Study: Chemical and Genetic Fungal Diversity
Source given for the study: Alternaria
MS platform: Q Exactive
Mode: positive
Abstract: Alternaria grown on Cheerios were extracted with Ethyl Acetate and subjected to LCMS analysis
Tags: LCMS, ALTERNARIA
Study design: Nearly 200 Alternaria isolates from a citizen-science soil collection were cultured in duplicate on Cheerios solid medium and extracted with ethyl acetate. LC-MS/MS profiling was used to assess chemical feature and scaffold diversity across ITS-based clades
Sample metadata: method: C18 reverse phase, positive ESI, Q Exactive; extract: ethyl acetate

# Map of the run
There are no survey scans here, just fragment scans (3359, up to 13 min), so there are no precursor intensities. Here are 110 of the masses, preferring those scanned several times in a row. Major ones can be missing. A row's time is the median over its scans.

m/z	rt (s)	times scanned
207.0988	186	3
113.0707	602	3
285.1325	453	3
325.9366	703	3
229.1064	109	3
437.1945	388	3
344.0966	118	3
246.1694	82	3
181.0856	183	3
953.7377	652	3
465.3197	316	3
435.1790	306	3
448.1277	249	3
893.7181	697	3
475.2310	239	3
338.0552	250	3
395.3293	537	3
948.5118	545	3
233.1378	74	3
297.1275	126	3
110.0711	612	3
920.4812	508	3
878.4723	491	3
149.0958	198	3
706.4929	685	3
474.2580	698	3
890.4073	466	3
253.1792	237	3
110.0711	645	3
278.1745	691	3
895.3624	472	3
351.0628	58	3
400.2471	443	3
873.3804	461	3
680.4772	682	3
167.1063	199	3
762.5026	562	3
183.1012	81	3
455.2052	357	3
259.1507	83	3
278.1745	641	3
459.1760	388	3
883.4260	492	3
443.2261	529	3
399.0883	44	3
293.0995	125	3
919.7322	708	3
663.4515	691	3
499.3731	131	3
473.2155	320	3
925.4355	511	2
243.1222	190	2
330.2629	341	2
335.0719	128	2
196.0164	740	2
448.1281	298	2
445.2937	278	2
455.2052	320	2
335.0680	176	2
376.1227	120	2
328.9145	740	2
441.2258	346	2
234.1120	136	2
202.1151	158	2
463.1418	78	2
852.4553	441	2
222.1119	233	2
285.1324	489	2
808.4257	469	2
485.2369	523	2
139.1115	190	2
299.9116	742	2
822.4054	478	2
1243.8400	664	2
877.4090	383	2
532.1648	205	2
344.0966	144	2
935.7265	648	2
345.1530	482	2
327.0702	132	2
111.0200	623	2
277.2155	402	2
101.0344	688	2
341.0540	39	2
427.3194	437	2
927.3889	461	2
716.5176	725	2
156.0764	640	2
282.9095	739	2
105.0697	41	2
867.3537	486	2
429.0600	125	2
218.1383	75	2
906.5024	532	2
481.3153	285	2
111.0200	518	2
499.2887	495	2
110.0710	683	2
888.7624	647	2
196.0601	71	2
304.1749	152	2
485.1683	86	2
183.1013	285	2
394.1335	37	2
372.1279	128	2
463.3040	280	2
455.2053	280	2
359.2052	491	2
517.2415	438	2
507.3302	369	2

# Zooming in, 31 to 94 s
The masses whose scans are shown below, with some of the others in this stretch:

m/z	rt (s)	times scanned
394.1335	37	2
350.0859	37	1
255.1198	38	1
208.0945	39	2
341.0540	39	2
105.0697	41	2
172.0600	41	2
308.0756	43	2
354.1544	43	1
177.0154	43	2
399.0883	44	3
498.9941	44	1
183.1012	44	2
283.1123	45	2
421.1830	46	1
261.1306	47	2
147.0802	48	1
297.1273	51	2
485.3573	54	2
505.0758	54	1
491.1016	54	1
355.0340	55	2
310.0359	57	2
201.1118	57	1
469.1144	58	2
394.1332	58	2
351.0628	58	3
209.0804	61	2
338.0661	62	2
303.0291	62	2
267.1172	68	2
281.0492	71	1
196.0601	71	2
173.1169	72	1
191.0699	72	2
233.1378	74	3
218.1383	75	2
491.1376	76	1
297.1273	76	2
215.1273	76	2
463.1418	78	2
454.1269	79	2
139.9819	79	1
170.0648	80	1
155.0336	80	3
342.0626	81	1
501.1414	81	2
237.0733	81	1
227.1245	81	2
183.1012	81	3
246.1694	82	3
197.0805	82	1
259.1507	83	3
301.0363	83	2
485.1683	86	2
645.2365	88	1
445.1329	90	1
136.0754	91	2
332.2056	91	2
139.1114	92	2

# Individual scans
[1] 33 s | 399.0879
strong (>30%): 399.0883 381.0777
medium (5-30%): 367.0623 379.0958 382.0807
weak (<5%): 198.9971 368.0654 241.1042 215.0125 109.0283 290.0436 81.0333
Ion C15H20NaO11+, likely [M+Na]+ of C15H20O11; structure open. This ion alone may not settle the call. (p = 0.86).
Peaks: 109.0283 C6H5O2+; 367.0623 C14H16NaO10+ (CH4O lost); 381.0777 C15H18NaO10+ (H2O lost); 399.0883 C15H20NaO11+ precursor

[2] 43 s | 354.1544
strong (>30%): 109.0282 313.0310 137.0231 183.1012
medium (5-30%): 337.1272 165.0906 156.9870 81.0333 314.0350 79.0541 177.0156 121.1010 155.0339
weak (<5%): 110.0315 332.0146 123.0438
Ion C17H24NO7+, likely [M+NH4]+ of C17H20O7; structure open. (p = 0.98).
Peaks: 79.0541 C6H7+; 81.0333 C5H5O+; 109.0282 C6H5O2+; 121.1010 C9H13+; 123.0438 C7H7O2+; 137.0231 C7H5O3+; 155.0339 C7H7O4+; 165.0906 C10H13O2+; 183.1012 C10H15O3+; 337.1272 C17H21O7+ (NH3 lost)

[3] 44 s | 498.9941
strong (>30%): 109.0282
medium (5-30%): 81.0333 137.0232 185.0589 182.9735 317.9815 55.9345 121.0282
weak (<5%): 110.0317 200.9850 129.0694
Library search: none. Formula: undetermined. By mass alone: 109.0282 C6H5O2+, 81.0333 C5H5O+.

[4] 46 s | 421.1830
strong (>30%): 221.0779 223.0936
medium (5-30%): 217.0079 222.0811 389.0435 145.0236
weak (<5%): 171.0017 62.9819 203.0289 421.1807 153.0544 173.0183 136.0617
Ion C20H30NaO8+, likely [M+Na]+ of C20H30O8; structure open. (p = 0.93). Likely class: Macrolides and analogues.
Structure candidates for C20H30O8 [M+Na]+, most likely first: 17% CC(O)CC1CCC(=O)C=CC(=O)OC(CC(C)O)CCC(O)C=CC(=O)O1 (in silico); 83% not listed
Peaks: 153.0544 C8H9O3+; 221.0779 C10H14NaO4+; 223.0936 C10H16NaO4+; 421.1807 C20H30NaO8+ precursor

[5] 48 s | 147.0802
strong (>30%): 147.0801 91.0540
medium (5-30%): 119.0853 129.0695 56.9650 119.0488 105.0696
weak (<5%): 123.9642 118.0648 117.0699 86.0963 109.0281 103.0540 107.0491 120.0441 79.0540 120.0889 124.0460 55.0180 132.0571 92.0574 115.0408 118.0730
The ion is C10H11O+. (p = 1.00).
Peaks: 55.0180 C3H3O+ (C7H8 lost); 79.0540 C6H7+ (C4H4O lost); 91.0540 C7H7+ (C3H4O lost); 103.0540 C8H7+ (C2H4O lost); 105.0696 C8H9+ (C2H2O lost); 107.0491 C7H7O+ (C3H4 lost); 117.0699 C9H9+ (CH2O lost); 119.0488 C8H7O+ (C2H4 lost); 119.0853 C9H11+ (CO lost); 129.0695 C10H9+ (H2O lost); 147.0801 C10H11O+ precursor

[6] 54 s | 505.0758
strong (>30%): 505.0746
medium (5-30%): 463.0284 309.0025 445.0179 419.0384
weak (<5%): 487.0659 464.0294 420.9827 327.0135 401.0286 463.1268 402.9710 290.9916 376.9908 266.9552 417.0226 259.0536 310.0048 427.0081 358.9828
Precursor ion composition C26H17O11+; no structure assigned.
Peaks: 487.0659 C26H15O10+ (H2O lost); 505.0746 C26H17O11+ precursor

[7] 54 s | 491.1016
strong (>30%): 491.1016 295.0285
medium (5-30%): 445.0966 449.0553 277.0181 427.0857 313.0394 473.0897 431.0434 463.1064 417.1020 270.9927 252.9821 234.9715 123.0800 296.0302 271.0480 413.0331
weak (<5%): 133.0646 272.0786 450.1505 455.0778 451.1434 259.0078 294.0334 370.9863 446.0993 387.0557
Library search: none. Formula: undetermined. Precursor loses CO to 463.1064, C3H6 to 449.0553, CH2O2 to 445.0966, CH2O2 + H2O to 427.0857. By mass alone: 123.0800 C8H11O+.

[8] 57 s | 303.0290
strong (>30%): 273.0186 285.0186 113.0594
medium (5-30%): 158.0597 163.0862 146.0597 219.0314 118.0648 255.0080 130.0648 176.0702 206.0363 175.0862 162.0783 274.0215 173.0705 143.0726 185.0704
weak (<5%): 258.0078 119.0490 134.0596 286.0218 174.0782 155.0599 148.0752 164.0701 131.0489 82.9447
Ion C12H13Cl2N2O3+, likely [M+H]+ of C12H12Cl2N2O3; structure open. (p = 0.92).
Peaks: 113.0594 C6H9O2+; 118.0648 C8H8N+; 119.0490 C8H7O+; 130.0648 C9H8N+; 134.0596 C8H8NO+; 146.0597 C9H8NO+; 158.0597 C10H8NO+; 162.0783 C9H10N2O+•; 163.0862 C9H11N2O+; 173.0705 C10H9N2O+; 175.0862 C10H11N2O+; 176.0702 C10H10NO2+; 185.0704 C11H9N2O+; 206.0363 C11H9ClNO+ (CH4ClNO2 lost); 219.0314 C11H8ClN2O+; 255.0080 C11H9Cl2N2O+ (CH4O2 lost); 258.0078 C11H10Cl2NO2+ (CH3NO lost); 273.0186 C11H11Cl2N2O2+ (CH2O lost); 285.0186 C12H11Cl2N2O2+ (H2O lost)

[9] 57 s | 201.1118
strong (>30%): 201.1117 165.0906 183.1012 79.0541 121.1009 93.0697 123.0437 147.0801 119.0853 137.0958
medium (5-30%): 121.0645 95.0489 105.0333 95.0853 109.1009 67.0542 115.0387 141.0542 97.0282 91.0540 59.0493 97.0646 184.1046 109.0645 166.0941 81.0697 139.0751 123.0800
The ion is C10H17O4+. (p = 1.00).
Peaks: 59.0493 C3H7O+; 67.0542 C5H7+; 79.0541 C6H7+; 81.0697 C6H9+; 91.0540 C7H7+; 93.0697 C7H9+; 95.0489 C6H7O+; 95.0853 C7H11+; 97.0282 C5H5O2+; 97.0646 C6H9O+; 105.0333 C7H5O+; 109.0645 C7H9O+ (C3H8O3 lost); 109.1009 C8H13+ (C2H4O4 lost); 115.0387 C5H7O3+ (C5H10O lost); 119.0853 C9H11+; 121.0645 C8H9O+; 121.1009 C9H13+ (CH4O4 lost); 123.0437 C7H7O2+; 123.0800 C8H11O+ (C2H6O3 lost); 137.0958 C9H13O+ (CH2O2 + H2O lost); 139.0751 C8H11O2+ (C2H6O2 lost); 141.0542 C7H9O3+ (C3H8O lost); 147.0801 C10H11O+ (3 H2O lost); 165.0906 C10H13O2+ (2 H2O lost); 183.1012 C10H15O3+ (H2O lost); 201.1117 C10H17O4+ precursor

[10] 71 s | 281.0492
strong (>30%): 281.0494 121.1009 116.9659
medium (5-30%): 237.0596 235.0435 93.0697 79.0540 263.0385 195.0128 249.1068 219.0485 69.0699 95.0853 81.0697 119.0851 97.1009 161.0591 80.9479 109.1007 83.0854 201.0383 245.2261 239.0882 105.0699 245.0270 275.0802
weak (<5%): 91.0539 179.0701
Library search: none. Formula: undetermined. Precursor loses H2O to 263.0385, CO2 to 237.0596, CH2O2 to 235.0435. By mass alone: 119.0851 C9H11+, 105.0699 C8H9+, 95.0853 C7H11+, 93.0697 C7H9+, 91.0539 C7H7+, 81.0697 C6H9+, 79.0540 C6H7+, 69.0699 C5H9+.

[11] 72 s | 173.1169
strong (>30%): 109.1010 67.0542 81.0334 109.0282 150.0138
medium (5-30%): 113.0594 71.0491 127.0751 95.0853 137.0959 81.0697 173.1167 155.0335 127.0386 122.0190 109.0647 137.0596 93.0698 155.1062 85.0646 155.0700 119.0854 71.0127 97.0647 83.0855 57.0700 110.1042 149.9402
Ion C9H17O3+, likely [M+H]+ of C9H16O3; structure open. (p = 0.96).
Peaks: 57.0700 C4H9+; 67.0542 C5H7+; 71.0127 C3H3O2+; 71.0491 C4H7O+; 81.0334 C5H5O+; 81.0697 C6H9+ (C3H8O3 lost); 83.0855 C6H11+ (C3H6O3 lost); 85.0646 C5H9O+ (C4H8O2 lost); 93.0698 C7H9+; 95.0853 C7H11+ (C2H6O3 lost); 97.0647 C6H9O+ (C3H8O2 lost); 109.0647 C7H9O+; 109.1010 C8H13+ (CH2O2 + H2O lost); 113.0594 C6H9O2+ (C3H8O lost); 119.0854 C9H11+ (3 H2O lost); 127.0751 C7H11O2+ (C2H6O lost); 137.0959 C9H13O+ (2 H2O lost); 155.1062 C9H15O2+ (H2O lost); 173.1167 C9H17O3+ precursor

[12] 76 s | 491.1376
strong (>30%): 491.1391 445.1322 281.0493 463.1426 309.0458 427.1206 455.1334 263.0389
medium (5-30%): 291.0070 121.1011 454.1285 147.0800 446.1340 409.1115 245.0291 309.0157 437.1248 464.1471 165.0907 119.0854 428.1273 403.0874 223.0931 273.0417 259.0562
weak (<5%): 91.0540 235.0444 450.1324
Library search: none. Formula: undetermined. Precursor loses CO to 463.1426, CH2O2 to 445.1322. By mass alone: 165.0907 C10H13O2+, 121.1011 C9H13+, 119.0854 C9H11+, 91.0540 C7H7+.

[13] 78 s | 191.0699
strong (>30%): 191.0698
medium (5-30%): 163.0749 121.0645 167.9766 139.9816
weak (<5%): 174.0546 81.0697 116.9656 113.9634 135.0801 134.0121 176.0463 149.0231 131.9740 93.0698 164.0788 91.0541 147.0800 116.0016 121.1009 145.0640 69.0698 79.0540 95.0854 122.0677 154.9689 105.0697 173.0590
The ion is C11H11O3+. (p = 0.91).
Peaks: 79.0540 C6H7+; 91.0541 C7H7+; 93.0698 C7H9+ (C4H2O3 lost); 121.0645 C8H9O+ (C3H2O2 lost); 135.0801 C9H11O+ (C2O2 lost); 145.0640 C10H9O+ (CH2O2 lost); 147.0800 C10H11O+ (CO2 lost); 149.0231 C8H5O3+ (C3H6 lost); 163.0749 C10H11O2+ (CO lost); 191.0698 C11H11O3+ precursor

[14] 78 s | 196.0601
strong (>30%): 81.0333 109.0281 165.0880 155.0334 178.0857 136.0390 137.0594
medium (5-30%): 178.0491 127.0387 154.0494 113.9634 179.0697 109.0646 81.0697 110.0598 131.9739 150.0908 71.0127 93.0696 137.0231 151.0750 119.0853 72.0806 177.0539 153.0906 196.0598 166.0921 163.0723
The ion is C9H10NO4+. (p = 0.97).
Peaks: 71.0127 C3H3O2+; 81.0333 C5H5O+; 81.0697 C6H9+; 93.0696 C7H9+; 109.0281 C6H5O2+ (C3H5NO2 lost); 109.0646 C7H9O+ (C2HNO3 lost); 110.0598 C6H8NO+ (C3H2O3 lost); 127.0387 C6H7O3+ (C3H3NO lost); 136.0390 C7H6NO2+ (C2H4O2 lost); 137.0231 C7H5O3+ (C2H5NO lost); 137.0594 C8H9O2+ (CHNO2 lost); 154.0494 C7H8NO3+ (C2H2O lost); 155.0334 C7H7O4+ (C2H3N lost); 178.0491 C9H8NO3+ (H2O lost); 196.0598 C9H10NO4+ precursor

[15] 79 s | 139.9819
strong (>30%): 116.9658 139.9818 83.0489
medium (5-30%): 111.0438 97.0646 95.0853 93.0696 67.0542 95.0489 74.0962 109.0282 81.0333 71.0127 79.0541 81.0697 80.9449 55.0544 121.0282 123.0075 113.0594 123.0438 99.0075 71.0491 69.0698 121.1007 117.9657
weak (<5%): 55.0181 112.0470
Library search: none. Formula: undetermined.

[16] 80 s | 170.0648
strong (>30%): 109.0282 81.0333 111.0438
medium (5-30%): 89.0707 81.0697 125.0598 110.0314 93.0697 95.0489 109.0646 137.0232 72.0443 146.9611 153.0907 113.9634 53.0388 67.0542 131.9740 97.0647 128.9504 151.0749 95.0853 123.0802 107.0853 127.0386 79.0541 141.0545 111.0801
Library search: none. Formula: undetermined. By mass alone: 123.0802 C8H11O+, 111.0801 C7H11O+, 109.0646 C7H9O+, 107.0853 C8H11+, 97.0647 C6H9O+, 95.0853 C7H11+, 95.0489 C6H7O+, 93.0697 C7H9+, 81.0697 C6H9+, 81.0333 C5H5O+, 79.0541 C6H7+, 72.0443 C3H6NO+, 67.0542 C5H7+, 53.0388 C4H5+.

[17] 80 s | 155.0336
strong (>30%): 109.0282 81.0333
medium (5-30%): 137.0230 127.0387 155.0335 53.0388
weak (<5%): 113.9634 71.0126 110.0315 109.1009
The ion is C7H7O4+. (p = 1.00).
Peaks: 53.0388 C4H5+; 71.0126 C3H3O2+ (C4H4O2 lost); 81.0333 C5H5O+ (C2H2O3 lost); 109.0282 C6H5O2+ (CH2O2 lost); 127.0387 C6H7O3+ (CO lost); 137.0230 C7H5O3+ (H2O lost); 155.0335 C7H7O4+ precursor

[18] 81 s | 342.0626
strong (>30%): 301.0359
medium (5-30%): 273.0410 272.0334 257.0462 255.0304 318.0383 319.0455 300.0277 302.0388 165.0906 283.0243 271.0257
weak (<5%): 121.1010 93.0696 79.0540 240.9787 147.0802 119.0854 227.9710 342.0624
Likely iron adduct ion: FeC13H20NO6+. (p = 0.64)

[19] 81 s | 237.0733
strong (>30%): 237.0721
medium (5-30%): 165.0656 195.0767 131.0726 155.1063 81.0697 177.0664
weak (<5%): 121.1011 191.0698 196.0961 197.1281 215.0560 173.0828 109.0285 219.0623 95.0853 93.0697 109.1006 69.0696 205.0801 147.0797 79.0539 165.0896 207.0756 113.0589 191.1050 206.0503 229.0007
Tentative composition C10H14NaO5+. A better scan would help confirm this.

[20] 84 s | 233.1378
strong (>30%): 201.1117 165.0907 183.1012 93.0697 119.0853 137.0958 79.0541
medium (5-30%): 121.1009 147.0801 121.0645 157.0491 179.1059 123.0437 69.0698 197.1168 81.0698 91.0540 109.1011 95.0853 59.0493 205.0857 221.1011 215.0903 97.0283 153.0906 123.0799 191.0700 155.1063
Ion C11H21O5+, likely [M+H]+ of C11H20O5; structure open. (p = 0.96).
Peaks: 59.0493 C3H7O+; 69.0698 C5H9+; 79.0541 C6H7+; 81.0698 C6H9+; 91.0540 C7H7+; 93.0697 C7H9+; 95.0853 C7H11+; 97.0283 C5H5O2+; 109.1011 C8H13+; 119.0853 C9H11+; 121.0645 C8H9O+; 121.1009 C9H13+; 123.0437 C7H7O2+; 123.0799 C8H11O+; 137.0958 C9H13O+; 147.0801 C10H11O+; 153.0906 C9H13O2+; 155.1063 C9H15O2+ (C2H6O3 lost); 165.0907 C10H13O2+; 179.1059 C11H15O2+ (3 H2O lost); 183.1012 C10H15O3+; 197.1168 C11H17O3+ (2 H2O lost); 201.1117 C10H17O4+ (CH4O lost)

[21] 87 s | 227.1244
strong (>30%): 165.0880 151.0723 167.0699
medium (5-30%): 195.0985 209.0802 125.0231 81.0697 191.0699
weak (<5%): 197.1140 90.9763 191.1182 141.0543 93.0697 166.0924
Tentative composition C10H20NaO4+. The call may need more than this one scan. (p = 0.56).
Peaks: 81.0697 C6H9+; 151.0723 C7H12NaO2+ (C3H8O2 lost); 165.0880 C8H14NaO2+ (C2H6O2 lost); 195.0985 C9H16NaO3+ (CH4O lost); 197.1140 C9H18NaO3+ (CH2O lost)

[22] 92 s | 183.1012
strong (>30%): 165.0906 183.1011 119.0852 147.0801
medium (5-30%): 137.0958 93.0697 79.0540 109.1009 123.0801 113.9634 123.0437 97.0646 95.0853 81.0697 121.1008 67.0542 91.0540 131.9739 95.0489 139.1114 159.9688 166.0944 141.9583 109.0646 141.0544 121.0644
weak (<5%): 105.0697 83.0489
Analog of Loliolide (CC1(C)CC(O)CC2(C)OC(=O)C=C12); mass difference -14.0157, -CH2. Likely C10H14O3, observed as [M+H]+. The link is tentative.
Peaks: 67.0542 C5H7+; 79.0540 C6H7+; 81.0697 C6H9+; 83.0489 C5H7O+; 91.0540 C7H7+ (C3H8O3 lost); 93.0697 C7H9+ (C3H6O3 lost); 95.0489 C6H7O+ (C4H8O2 lost); 95.0853 C7H11+ (C3H4O3 lost); 105.0697 C8H9+ (C2H6O3 lost); 109.0646 C7H9O+ (C3H6O2 lost); 109.1009 C8H13+ (C2H2O3 lost); 119.0852 C9H11+ (CH2O2 + H2O lost); 121.0644 C8H9O+ (C2H6O2 lost); 121.1008 C9H13+ (CH2O3 lost); 123.0437 C7H7O2+ (C3H8O lost); 123.0801 C8H11O+ (C2H4O2 lost); 137.0958 C9H13O+ (CH2O2 lost); 147.0801 C10H11O+ (2 H2O lost); 165.0906 C10H13O2+ (H2O lost); 183.1011 C10H15O3+ precursor

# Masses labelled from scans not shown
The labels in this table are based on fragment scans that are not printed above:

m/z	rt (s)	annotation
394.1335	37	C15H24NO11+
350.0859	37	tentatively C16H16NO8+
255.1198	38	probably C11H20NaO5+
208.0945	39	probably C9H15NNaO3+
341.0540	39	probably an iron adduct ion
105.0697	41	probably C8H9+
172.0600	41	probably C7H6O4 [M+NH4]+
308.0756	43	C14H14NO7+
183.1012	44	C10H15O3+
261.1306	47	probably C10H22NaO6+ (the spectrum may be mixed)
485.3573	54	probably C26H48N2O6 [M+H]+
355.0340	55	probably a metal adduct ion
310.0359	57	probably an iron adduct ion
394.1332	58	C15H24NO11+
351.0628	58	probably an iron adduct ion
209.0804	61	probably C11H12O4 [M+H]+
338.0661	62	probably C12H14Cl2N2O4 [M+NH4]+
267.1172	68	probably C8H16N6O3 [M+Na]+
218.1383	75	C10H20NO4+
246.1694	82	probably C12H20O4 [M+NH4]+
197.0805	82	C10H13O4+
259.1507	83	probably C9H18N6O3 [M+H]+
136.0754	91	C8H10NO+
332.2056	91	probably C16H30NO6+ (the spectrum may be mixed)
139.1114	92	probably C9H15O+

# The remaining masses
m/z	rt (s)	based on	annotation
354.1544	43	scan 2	probably C17H20O7 [M+NH4]+
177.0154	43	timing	probably [M+Na]+ of the molecule that gives 172.0600 (C7H6O4)
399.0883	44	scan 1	probably C15H20O11 [M+Na]+
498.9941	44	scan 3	unknown
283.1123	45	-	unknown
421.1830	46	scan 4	probably C20H30O8 [M+Na]+
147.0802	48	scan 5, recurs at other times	C10H11O+ (perhaps background, or a peak's tail)
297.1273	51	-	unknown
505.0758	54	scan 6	C26H17O11+
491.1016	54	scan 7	unknown
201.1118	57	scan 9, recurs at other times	C10H17O4+ (perhaps background, or a peak's tail)
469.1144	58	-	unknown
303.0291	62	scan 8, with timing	probably [M+H-H2O]+ of the molecule that gives 338.0661 (C12H14Cl2N2O4)
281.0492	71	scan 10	unknown
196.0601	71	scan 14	C9H10NO4+
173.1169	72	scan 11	probably C9H16O3 [M+H]+
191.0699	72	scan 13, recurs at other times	C11H11O3+ (perhaps background, or a peak's tail)
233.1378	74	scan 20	probably C11H20O5 [M+H]+
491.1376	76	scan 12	unknown
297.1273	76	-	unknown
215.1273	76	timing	probably [M+H-H2O]+ of the molecule that gives 233.1378 (C11H20O5)
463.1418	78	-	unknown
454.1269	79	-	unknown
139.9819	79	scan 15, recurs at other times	unknown (perhaps background, or a peak's tail)
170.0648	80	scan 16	unknown
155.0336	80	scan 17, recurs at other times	C7H7O4+ (perhaps background, or a peak's tail)
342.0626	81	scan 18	probably an iron adduct ion
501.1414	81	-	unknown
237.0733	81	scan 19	tentatively C10H14NaO5+
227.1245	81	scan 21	tentatively C10H20NaO4+
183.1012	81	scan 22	probably C10H14O3 [M+H]+
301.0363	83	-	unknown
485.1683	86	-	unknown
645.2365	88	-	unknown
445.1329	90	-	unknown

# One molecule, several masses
- At 41 s, 2 masses probably come from one molecule, C7H6O4: 172.0600 [M+NH4]+ and 177.0154 [M+Na]+.
- At 62 s, 2 masses probably come from one molecule, C12H14Cl2N2O4: 338.0661 [M+NH4]+ and 303.0291 [M+H-H2O]+.
- At 74 s, 2 masses probably come from one molecule, C11H20O5: 233.1378 [M+H]+ and 215.1273 [M+H-H2O]+.